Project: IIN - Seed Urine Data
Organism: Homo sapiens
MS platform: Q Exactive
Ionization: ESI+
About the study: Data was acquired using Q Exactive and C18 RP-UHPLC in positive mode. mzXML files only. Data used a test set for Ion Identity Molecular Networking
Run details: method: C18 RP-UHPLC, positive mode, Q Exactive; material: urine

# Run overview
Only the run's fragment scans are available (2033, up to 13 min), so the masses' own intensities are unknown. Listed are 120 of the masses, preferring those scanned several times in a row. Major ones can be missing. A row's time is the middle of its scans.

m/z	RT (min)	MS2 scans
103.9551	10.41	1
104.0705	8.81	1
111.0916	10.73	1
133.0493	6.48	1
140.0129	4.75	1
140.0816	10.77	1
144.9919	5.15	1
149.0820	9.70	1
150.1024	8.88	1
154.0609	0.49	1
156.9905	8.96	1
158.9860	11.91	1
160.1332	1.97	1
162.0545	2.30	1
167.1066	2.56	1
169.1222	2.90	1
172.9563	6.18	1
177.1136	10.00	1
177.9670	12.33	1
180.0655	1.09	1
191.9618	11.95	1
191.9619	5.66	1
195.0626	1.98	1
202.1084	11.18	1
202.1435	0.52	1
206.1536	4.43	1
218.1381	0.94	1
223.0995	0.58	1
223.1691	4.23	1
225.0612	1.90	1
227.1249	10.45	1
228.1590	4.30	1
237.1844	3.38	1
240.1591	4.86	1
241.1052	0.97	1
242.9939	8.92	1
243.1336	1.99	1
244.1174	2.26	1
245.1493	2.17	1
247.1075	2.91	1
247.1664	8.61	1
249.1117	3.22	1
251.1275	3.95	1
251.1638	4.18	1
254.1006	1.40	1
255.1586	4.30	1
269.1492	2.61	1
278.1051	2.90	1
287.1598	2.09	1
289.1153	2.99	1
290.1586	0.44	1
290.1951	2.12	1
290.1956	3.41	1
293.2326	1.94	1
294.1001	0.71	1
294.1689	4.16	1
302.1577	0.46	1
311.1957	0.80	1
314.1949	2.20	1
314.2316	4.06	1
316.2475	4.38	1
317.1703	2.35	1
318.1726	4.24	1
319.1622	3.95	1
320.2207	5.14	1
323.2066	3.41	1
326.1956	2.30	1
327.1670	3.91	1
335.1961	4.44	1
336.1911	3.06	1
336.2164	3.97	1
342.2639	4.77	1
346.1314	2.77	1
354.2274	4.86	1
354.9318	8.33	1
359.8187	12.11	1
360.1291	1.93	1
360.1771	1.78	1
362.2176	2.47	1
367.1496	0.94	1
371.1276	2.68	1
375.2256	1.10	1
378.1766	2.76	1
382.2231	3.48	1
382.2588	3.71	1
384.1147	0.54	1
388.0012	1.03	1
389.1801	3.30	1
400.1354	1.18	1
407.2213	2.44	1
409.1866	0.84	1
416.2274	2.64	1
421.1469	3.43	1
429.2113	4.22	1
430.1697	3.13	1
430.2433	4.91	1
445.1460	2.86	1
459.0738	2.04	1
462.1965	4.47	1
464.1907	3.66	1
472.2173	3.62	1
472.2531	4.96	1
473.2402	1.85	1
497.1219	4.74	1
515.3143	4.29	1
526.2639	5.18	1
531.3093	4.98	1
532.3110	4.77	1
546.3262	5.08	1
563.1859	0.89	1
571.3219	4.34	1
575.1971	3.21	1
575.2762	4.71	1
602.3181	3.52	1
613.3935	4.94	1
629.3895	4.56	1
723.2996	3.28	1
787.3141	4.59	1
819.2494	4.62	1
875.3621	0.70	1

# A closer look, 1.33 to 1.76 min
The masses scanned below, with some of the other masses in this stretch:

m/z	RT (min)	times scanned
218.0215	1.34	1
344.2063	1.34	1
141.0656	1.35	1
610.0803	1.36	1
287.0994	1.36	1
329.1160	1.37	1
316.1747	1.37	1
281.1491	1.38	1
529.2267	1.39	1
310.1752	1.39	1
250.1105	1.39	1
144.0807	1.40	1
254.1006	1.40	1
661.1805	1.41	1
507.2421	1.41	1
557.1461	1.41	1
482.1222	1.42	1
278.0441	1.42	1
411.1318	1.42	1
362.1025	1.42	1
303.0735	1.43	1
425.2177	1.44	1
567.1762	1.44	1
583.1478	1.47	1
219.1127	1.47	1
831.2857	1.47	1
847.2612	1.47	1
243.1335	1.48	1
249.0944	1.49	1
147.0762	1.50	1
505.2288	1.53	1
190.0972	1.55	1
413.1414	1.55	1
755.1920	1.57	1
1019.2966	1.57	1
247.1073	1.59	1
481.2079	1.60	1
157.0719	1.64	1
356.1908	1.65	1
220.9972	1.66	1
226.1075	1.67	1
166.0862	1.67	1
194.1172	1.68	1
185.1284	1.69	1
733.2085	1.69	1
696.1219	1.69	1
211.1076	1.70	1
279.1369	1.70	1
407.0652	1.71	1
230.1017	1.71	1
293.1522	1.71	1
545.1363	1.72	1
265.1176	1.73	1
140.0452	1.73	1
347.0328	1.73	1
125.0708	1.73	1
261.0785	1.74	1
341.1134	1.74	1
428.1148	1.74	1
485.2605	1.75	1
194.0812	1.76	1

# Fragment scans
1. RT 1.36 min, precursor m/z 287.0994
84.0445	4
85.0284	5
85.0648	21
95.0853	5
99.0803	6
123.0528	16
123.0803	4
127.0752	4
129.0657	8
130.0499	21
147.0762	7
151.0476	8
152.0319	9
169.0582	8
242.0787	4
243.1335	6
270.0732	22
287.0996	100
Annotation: [M+Na]+ of C13H16N2O4; best candidate, uncertain: Phenylacetylglutamine, NC(=O)CCC(NC(=O)Cc1ccccc1)C(=O)O.
Peak formulas, by exact mass:
287.0996 C13H16N2NaO4+ precursor
270.0732 C13H13NNaO4+ (NH3 lost)
242.0787 C12H13NNaO3+ (CH3NO lost)
169.0582 C5H10N2NaO3+
152.0319 C5H7NNaO3+
151.0476 C5H8N2NaO2+
147.0762 C5H11N2O3+
130.0499 C5H8NO3+
129.0657 C5H9N2O2+
127.0752 C7H11O2+
123.0803 C8H11O+
123.0528 C4H8N2NaO+
99.0803 C6H11O+
95.0853 C7H11+
85.0648 C5H9O+
85.0284 C4H5O2+
84.0445 C4H6NO+
Structure candidates for C13H16N2O4 [M+Na]+, most likely first:
Phenylacetylglutamine, NC(=O)CCC(NC(=O)Cc1ccccc1)C(=O)O (0.64)
other (0.36)

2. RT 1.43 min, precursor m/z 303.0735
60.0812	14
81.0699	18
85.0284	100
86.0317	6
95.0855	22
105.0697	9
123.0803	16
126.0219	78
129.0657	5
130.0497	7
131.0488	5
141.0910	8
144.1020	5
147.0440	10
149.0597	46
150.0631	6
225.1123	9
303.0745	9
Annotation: Elutes with scan 1, and the two masses fit one molecule, C13H16N2O4, as [M+Na]+ there and [M+K]+ here. From this scan alone: Small ions: 141.0910 C8H13O2+, 130.0497 C5H8NO3+, 123.0803 C8H11O+, 105.0697 C8H9+, 95.0855 C7H11+, 85.0284 C4H5O2+, 81.0699 C6H9+, 60.0812 C3H10N+. Tentative formulas, best first: C12H16ClN2O5+, score 0.14. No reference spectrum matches.

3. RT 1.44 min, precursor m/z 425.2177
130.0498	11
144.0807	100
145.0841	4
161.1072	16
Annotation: Tentative formulas, best first: C23H29N4O4+, score 0.67. If right, neutral C23H28N4O4, [M+H]+. If C23H29N4O4+: peaks explained: 161.1072 C10H13N2+, 144.0807 C10H10N+, 130.0498 C5H8NO3+. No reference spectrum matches.

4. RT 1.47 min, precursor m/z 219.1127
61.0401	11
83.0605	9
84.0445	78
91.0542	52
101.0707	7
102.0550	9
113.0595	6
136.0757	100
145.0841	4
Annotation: The ion is C12H15N2O2+.
Peak formulas, by exact mass:
136.0757 C8H10NO+ (C4H5NO lost)
113.0595 C6H9O2+
102.0550 C4H8NO2+
101.0707 C4H9N2O+
91.0542 C7H7+
84.0445 C4H6NO+
83.0605 C4H7N2+

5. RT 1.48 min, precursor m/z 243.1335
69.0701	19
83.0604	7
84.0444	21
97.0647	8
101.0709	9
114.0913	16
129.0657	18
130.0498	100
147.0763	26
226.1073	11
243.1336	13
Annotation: C11H19N2O4+; most likely C11H18N2O4 as [M+H]+. No structure assigned.
Peak formulas, by exact mass:
243.1336 C11H19N2O4+ precursor
226.1073 C11H16NO4+ (NH3 lost)
147.0763 C5H11N2O3+ (C6H8O lost)
130.0498 C5H8NO3+
129.0657 C5H9N2O2+
114.0913 C6H12NO+
101.0709 C4H9N2O+
97.0647 C6H9O+
84.0444 C4H6NO+
83.0604 C4H7N2+
69.0701 C5H9+

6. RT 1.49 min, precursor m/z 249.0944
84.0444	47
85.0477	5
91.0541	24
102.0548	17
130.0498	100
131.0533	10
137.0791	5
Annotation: Best ion formula, uncertain: C13H14NO4+. What was isolated is the M+1 isotope of that ion.

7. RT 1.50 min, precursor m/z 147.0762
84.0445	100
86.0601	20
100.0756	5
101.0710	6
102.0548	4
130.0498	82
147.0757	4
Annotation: Best structure, with high confidence: Glutamine, NC(=O)CCC(N)C(=O)O (C5H10N2O3, [M+H]+).
Peak formulas, by exact mass:
147.0757 C5H11N2O3+ precursor
130.0498 C5H8NO3+ (NH3 lost)
102.0548 C4H8NO2+ (CH3NO lost)
101.0710 C4H9N2O+ (CH2O2 lost)
86.0601 C4H8NO+ (CH3NO2 lost)
84.0445 C4H6NO+ (CH5NO2 lost)
Structure candidates for C5H10N2O3 [M+H]+, most likely first:
Glutamine, NC(=O)CCC(N)C(=O)O (0.90)
other (0.10)

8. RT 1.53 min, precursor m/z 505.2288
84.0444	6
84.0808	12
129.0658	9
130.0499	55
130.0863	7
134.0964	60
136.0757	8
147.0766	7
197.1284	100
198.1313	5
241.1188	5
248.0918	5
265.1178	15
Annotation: Small ions: 147.0766 C5H11N2O3+, 136.0757 C8H10NO+, 134.0964 C9H12N+, 130.0863 C6H12NO2+, 130.0499 C5H8NO3+, 129.0658 C5H9N2O2+, 84.0808 C5H10N+, 84.0444 C4H6NO+. Tentative formulas, best first: C24H33N4O8+, score 0.18. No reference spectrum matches.

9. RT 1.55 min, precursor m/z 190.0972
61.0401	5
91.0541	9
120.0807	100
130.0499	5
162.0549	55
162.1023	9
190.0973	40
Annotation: The ion is C10H12N3O+. A better scan would help confirm this.
Peak formulas, by exact mass:
190.0973 C10H12N3O+ precursor
162.1023 C9H12N3+ (CO lost)
120.0807 C8H10N+ (C2H2N2O lost)
91.0541 C7H7+ (C3H5N3O lost)

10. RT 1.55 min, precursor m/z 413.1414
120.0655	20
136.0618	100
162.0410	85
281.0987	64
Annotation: [M+H]+, C15H20N6O8, CC(O)C(NC(=O)Nc1ncnc2c1ncn2C1OC(CO)C(O)C1O)C(=O)O, N6-Threonylcarbamoyladenosine [level 2].
Peak formulas, by exact mass:
281.0987 C10H13N6O4+ from *n1cnc2c(NC(=O)NC(C(=O)O)C(C)O)ncnc21
162.0410 C6H4N5O+
136.0618 C5H6N5+ protonated adenine
120.0655 C4H10NO3+ from *NC(C(=O)O)C(C)O

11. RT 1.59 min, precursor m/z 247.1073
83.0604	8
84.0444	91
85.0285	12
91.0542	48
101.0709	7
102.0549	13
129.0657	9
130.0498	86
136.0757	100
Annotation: Best structure, with high confidence: Phenylacetylglutamine, NC(=O)CCC(NC(=O)Cc1ccccc1)C(=O)O (C13H16N2O4, [M+H-H2O]+). Class: Carboxylic acids and derivatives.
Peak formulas, by exact mass:
136.0757 C8H10NO+ from *NC(=O)Cc1ccccc1
130.0498 C5H8NO3+ from *C(CCC(N)=O)C(=O)O
129.0657 C5H9N2O2+
102.0549 C4H8NO2+
101.0709 C4H9N2O+
91.0542 C7H7+ benzyl/tropylium
85.0285 C4H5O2+
84.0444 C4H6NO+
83.0604 C4H7N2+
Structure candidates, most likely first:
Phenylacetylglutamine, NC(=O)CCC(NC(=O)Cc1ccccc1)C(=O)O as [M+H-H2O]+ (0.90)
Antineoplaston A10, O=C1CCC(NC(=O)Cc2ccccc2)C(=O)N1 as [M+H]+ (0.07)
other (0.03)

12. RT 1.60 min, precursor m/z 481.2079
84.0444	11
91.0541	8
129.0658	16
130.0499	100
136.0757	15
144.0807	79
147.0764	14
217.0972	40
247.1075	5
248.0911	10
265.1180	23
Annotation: Small ions: 147.0764 C5H11N2O3+, 144.0807 C10H10N+, 136.0757 C8H10NO+, 130.0499 C5H8NO3+, 129.0658 C5H9N2O2+, 91.0541 C7H7+, 84.0444 C4H6NO+. Tentative formulas, best first: C25H29N4O6+, score 0.13. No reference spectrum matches.

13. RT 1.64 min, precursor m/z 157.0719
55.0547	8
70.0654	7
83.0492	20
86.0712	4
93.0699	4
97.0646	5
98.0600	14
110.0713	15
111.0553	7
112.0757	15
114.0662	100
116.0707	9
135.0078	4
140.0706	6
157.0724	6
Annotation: The ion is C5H9N4O2+.
Peak formulas, by exact mass:
157.0724 C5H9N4O2+ precursor
114.0662 C4H8N3O+ (HNCO lost)
86.0712 C3H8N3+ (C2HNO2 lost)
70.0654 C4H8N+ (CHN3O2 lost)

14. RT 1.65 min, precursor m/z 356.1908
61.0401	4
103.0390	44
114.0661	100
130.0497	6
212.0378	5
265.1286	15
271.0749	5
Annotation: The ion is C14H30NO9+. A better scan would help confirm this.

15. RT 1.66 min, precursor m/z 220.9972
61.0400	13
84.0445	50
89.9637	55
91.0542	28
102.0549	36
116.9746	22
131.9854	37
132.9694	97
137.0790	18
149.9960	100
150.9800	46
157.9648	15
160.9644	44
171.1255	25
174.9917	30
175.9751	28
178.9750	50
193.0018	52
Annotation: Reads as inorganic or metal-containing ion.

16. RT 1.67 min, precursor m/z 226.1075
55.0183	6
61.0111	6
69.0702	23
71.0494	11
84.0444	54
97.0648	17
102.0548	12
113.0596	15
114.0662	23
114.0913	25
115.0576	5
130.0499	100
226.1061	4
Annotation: The ion is C11H16NO4+.
Peak formulas, by exact mass:
226.1061 C11H16NO4+ precursor
130.0499 C5H8NO3+ (C6H8O lost)
114.0913 C6H12NO+
113.0596 C6H9O2+
102.0548 C4H8NO2+
97.0648 C6H9O+
84.0444 C4H6NO+
71.0494 C4H7O+
69.0702 C5H9+
55.0183 C3H3O+

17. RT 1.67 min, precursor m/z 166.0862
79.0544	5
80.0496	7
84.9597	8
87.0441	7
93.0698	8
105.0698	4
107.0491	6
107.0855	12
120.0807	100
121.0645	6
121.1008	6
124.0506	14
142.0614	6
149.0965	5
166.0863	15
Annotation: C9H12NO2+; most likely C9H11NO2 as [M+H]+. No structure assigned.
Peak formulas, by exact mass:
166.0863 C9H12NO2+ precursor
121.0645 C8H9O+ (CH3NO lost)
120.0807 C8H10N+ (CH2O2 lost)
107.0855 C8H11+ (CHNO2 lost)
107.0491 C7H7O+ (C2H5NO lost)
105.0698 C8H9+ (CH3NO2 lost)
93.0698 C7H9+ (C2H3NO2 lost)
87.0441 C4H7O2+ (C5H5N lost)
80.0496 C5H6N+ (C4H6O2 lost)
79.0544 C6H7+ (C3H5NO2 lost)
Structure candidates for C9H11NO2 [M+H]+, most likely first:
Phenylalanine, NC(Cc1ccccc1)C(=O)O (0.21)
other (0.79)

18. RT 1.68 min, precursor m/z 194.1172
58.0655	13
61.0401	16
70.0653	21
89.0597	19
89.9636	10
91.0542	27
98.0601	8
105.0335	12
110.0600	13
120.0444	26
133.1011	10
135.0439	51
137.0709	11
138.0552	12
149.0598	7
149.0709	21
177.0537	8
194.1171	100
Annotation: The ion is C11H16NO2+.
Peak formulas, by exact mass:
194.1171 C11H16NO2+ precursor
149.0598 C9H9O2+ (C2H7N lost)
138.0552 C7H8NO2+ (C4H8 lost)
135.0439 C8H7O2+ (C3H9N lost)
133.1011 C10H13+ (CH3NO2 lost)
120.0444 C7H6NO+ (C4H10O lost)
110.0600 C6H8NO+ (C5H8O lost)
105.0335 C7H5O+ (C4H11NO lost)
98.0601 C5H8NO+ (C6H8O lost)
91.0542 C7H7+
70.0653 C4H8N+
58.0655 C3H8N+

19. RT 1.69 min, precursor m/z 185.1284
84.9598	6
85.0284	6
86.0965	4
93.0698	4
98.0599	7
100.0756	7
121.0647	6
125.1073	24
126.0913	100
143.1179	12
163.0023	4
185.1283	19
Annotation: C9H17N2O2+; most likely C9H16N2O2 as [M+H]+. No structure assigned.
Peak formulas, by exact mass:
185.1283 C9H17N2O2+ precursor
143.1179 C7H15N2O+ (C2H2O lost)
126.0913 C7H12NO+ (C2H5NO lost)
125.1073 C7H13N2+ (C2H4O2 lost)
121.0647 C8H9O+
100.0756 C5H10NO+ (C4H7NO lost)
98.0599 C5H8NO+ (C4H9NO lost)
93.0698 C7H9+ (C2H8N2O2 lost)
86.0965 C5H12N+ (C4H5NO2 lost)
85.0284 C4H5O2+
Structure candidates for C9H16N2O2 [M+H]+, most likely first:
N-[3-(2-oxopyrrolidin-1-yl)propyl]acetamide, CC(=O)NCCCN1CCCC1=O (0.37)
other (0.63)

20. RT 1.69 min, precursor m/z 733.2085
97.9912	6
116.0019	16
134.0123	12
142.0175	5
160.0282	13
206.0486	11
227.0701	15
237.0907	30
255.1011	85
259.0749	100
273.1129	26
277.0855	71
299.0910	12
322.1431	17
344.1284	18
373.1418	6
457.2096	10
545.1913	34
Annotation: Formula: undetermined. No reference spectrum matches.

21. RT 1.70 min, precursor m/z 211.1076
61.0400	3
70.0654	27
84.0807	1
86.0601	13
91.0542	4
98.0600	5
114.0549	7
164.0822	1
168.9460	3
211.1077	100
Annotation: The ion is C10H15N2O3+.
Peak formulas, by exact mass:
211.1077 C10H15N2O3+ precursor
114.0549 C5H8NO2+ (C5H7NO lost)
98.0600 C5H8NO+
91.0542 C7H7+
86.0601 C4H8NO+
84.0807 C5H10N+
70.0654 C4H8N+
Structure candidates for C10H14N2O3 [M+H]+, most likely first:
Cyclic-Pro-hyp, O=C1C2CC(O)CN2C(=O)C2CCCN12 (0.28)
Pelopurin A, O=C1C2CCCN2C(=O)C2(O)CCCN12 (0.04)
O=C1C2C(O)CCN2C(=O)C2CCCN12 (in silico) (0.04)
other (0.64)

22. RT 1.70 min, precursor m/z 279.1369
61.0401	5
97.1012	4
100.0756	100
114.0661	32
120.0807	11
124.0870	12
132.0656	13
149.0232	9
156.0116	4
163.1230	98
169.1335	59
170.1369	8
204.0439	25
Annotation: Best ion formula, uncertain: C11H23N2O4S+. This ion alone may not settle the call.
Peak formulas, by exact mass:
169.1335 C9H17N2O+
163.1230 C10H15N2+
149.0232 C8H5O3+
132.0656 C5H10NO3+
120.0807 C8H10N+
100.0756 C5H10NO+
97.1012 C7H13+

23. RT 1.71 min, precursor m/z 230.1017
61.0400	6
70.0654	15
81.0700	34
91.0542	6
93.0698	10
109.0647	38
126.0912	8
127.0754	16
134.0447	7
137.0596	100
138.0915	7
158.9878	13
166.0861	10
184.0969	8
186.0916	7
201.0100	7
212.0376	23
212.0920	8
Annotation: Tentatively the lipid FA 8:2;O2 amide of glycine (C10H15NO5, [M+H]+).
Peak formulas, by exact mass:
212.0920 C10H14NO4+ (H2O lost)
184.0969 C9H14NO3+ (CH2O2 lost)
166.0861 C9H12NO2+ (CH2O2 + H2O lost)
138.0915 C8H12NO+ (C2H4O4 lost)
137.0596 C8H9O2+ (C2H7NO3 lost)
134.0447 C4H8NO4+ (C6H8O lost)
127.0754 C7H11O2+
126.0912 C7H12NO+
109.0647 C7H9O+
93.0698 C7H9+
91.0542 C7H7+
81.0700 C6H9+
70.0654 C4H8N+

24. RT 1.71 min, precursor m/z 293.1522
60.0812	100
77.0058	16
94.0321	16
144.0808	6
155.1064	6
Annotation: Tentative formulas, best first: C12H25N2O4S+, score 0.77. If right, neutral C12H24N2O4S, [M+H]+. If C12H25N2O4S+: assigned ions: 155.1064 C9H15O2+, 144.0808 C10H10N+, 94.0321 C2H8NOS+, 77.0058 C2H5OS+, 60.0812 C3H10N+. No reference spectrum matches.

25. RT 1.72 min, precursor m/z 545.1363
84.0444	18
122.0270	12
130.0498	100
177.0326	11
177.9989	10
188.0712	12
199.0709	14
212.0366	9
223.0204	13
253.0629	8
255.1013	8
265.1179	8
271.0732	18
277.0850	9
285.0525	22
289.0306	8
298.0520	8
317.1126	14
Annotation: C21H29N4O9S2+; most likely C21H28N4O9S2 as [M+H]+. No structure assigned.
Peak formulas, by exact mass:
285.0525 C15H13N2S2+
271.0732 C17H9N3O+•
265.1179 C13H17N2O4+
199.0709 C8H11N2O4+
188.0712 C11H10NO2+
130.0498 C5H8NO3+
122.0270 C3H8NO2S+
84.0444 C4H6NO+
Structure candidates for C21H28N4O9S2 [M+H]+, most likely first:
NC(CSSCC(NC(=O)CCC(NC(=O)Cc1ccccc1)C(=O)O)C(=O)NCC(=O)O)C(=O)O (in silico) (0.20)
other (0.80)

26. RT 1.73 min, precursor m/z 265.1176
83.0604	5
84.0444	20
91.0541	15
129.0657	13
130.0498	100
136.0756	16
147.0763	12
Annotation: Neutral formula C13H16N2O4 ([M+H]+); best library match Phenylacetylglutamine, SMILES NC(=O)CCC(NC(=O)Cc1ccccc1)C(=O)O.
Peak formulas, by exact mass:
147.0763 C5H11N2O3+ from *NC(CCC(N)=O)C(=O)O
136.0756 C8H10NO+ from *NC(=O)Cc1ccccc1
130.0498 C5H8NO3+ from *C(CCC(N)=O)C(=O)O
129.0657 C5H9N2O2+
91.0541 C7H7+ benzyl/tropylium
84.0444 C4H6NO+
83.0604 C4H7N2+

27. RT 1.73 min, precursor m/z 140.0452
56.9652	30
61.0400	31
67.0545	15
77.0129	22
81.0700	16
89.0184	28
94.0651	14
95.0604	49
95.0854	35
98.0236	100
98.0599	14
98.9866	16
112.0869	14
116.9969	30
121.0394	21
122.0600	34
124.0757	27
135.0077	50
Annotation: Best ion formula, uncertain: C5H6N3O2+. This ion alone may not settle the call. Some main peaks are unassigned, so the spectrum may be mixed.

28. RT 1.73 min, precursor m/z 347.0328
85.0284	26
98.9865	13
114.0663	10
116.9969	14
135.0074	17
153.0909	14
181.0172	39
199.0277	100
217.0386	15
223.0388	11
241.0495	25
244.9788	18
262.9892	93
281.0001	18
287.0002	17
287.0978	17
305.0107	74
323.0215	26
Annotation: Small ions: 114.0663 C4H8N3O+, 85.0284 C4H5O2+. Formula: undetermined. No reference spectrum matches.

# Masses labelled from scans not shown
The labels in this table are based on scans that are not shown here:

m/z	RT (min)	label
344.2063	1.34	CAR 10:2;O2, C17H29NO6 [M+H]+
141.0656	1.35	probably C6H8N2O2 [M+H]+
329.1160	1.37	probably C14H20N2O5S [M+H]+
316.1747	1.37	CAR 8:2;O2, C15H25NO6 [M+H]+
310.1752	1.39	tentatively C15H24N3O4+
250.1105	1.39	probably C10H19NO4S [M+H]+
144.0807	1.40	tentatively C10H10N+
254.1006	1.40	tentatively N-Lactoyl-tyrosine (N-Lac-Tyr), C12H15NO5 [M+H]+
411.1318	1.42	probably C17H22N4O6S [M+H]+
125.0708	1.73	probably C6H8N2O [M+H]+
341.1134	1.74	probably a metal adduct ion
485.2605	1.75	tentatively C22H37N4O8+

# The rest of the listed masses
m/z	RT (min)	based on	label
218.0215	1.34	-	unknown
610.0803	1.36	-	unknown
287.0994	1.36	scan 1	tentatively Phenylacetylglutamine, C13H16N2O4 [M+Na]+
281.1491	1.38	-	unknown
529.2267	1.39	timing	probably [2M+H]+ of the molecule that gives 287.0994 (tentatively Phenylacetylglutamine)
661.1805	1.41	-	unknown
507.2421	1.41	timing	probably [2M+Na]+ of the molecule that gives 243.1335 (C11H18N2O4)
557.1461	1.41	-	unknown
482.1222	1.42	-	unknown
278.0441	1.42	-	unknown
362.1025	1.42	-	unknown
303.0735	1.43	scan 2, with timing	probably [M+K]+ of the molecule that gives 287.0994 (tentatively Phenylacetylglutamine)
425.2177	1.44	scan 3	unknown
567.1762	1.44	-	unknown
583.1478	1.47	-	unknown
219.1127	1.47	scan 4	C12H15N2O2+
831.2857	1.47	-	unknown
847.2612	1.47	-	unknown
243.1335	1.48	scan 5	probably C11H18N2O4 [M+H]+
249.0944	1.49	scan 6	perhaps an isotope peak of C13H14NO4+
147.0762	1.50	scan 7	Glutamine, C5H10N2O3 [M+H]+
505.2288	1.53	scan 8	unknown
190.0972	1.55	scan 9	probably C10H12N3O+
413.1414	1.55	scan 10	putatively N6-Threonylcarbamoyladenosine, C15H20N6O8 [M+H]+
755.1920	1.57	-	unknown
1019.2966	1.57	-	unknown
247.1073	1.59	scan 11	Phenylacetylglutamine, C13H16N2O4 [M+H-H2O]+
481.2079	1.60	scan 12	unknown
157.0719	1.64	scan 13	C5H9N4O2+
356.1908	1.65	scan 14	probably C14H30NO9+
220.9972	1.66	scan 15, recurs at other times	probably an inorganic or metal-containing ion (perhaps background, or a peak's tail)
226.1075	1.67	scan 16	C11H16NO4+
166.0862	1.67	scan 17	probably C9H11NO2 [M+H]+
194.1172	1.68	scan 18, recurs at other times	C11H16NO2+ (perhaps background, or a peak's tail)
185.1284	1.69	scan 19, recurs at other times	probably C9H16N2O2 [M+H]+ (perhaps background, or a peak's tail)
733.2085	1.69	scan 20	unknown
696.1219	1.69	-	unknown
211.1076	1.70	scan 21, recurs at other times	C10H15N2O3+ (perhaps background, or a peak's tail)
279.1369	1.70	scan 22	tentatively C11H23N2O4S+
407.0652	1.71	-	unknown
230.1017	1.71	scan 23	tentatively FA 8:2;O2 amide of glycine, C10H15NO5 [M+H]+
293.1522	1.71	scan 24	unknown
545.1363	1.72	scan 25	probably C21H28N4O9S2 [M+H]+
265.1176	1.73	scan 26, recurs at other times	putatively Phenylacetylglutamine, C13H16N2O4 [M+H]+ (perhaps background, or a peak's tail)
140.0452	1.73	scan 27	tentatively C5H6N3O2+ (the spectrum may be mixed)
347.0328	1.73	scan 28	unknown
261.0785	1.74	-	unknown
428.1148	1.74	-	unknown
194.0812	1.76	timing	probably [M+H-2H2O]+ of the molecule that gives 230.1017 (tentatively FA 8:2;O2 amide of glycine)

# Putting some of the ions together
- At 1.36 min, 3 masses probably come from one molecule, tentatively Phenylacetylglutamine (C13H16N2O4): 287.0994 [M+Na]+, 303.0735 [M+K]+ and 529.2267 [2M+H]+.
- At 1.48 min, 2 masses probably come from one molecule, C11H18N2O4: 243.1335 [M+H]+ and 507.2421 [2M+Na]+.
- At 1.71 min, 2 masses probably come from one molecule, tentatively FA 8:2;O2 amide of glycine (C10H15NO5): 230.1017 [M+H]+ and 194.0812 [M+H-2H2O]+.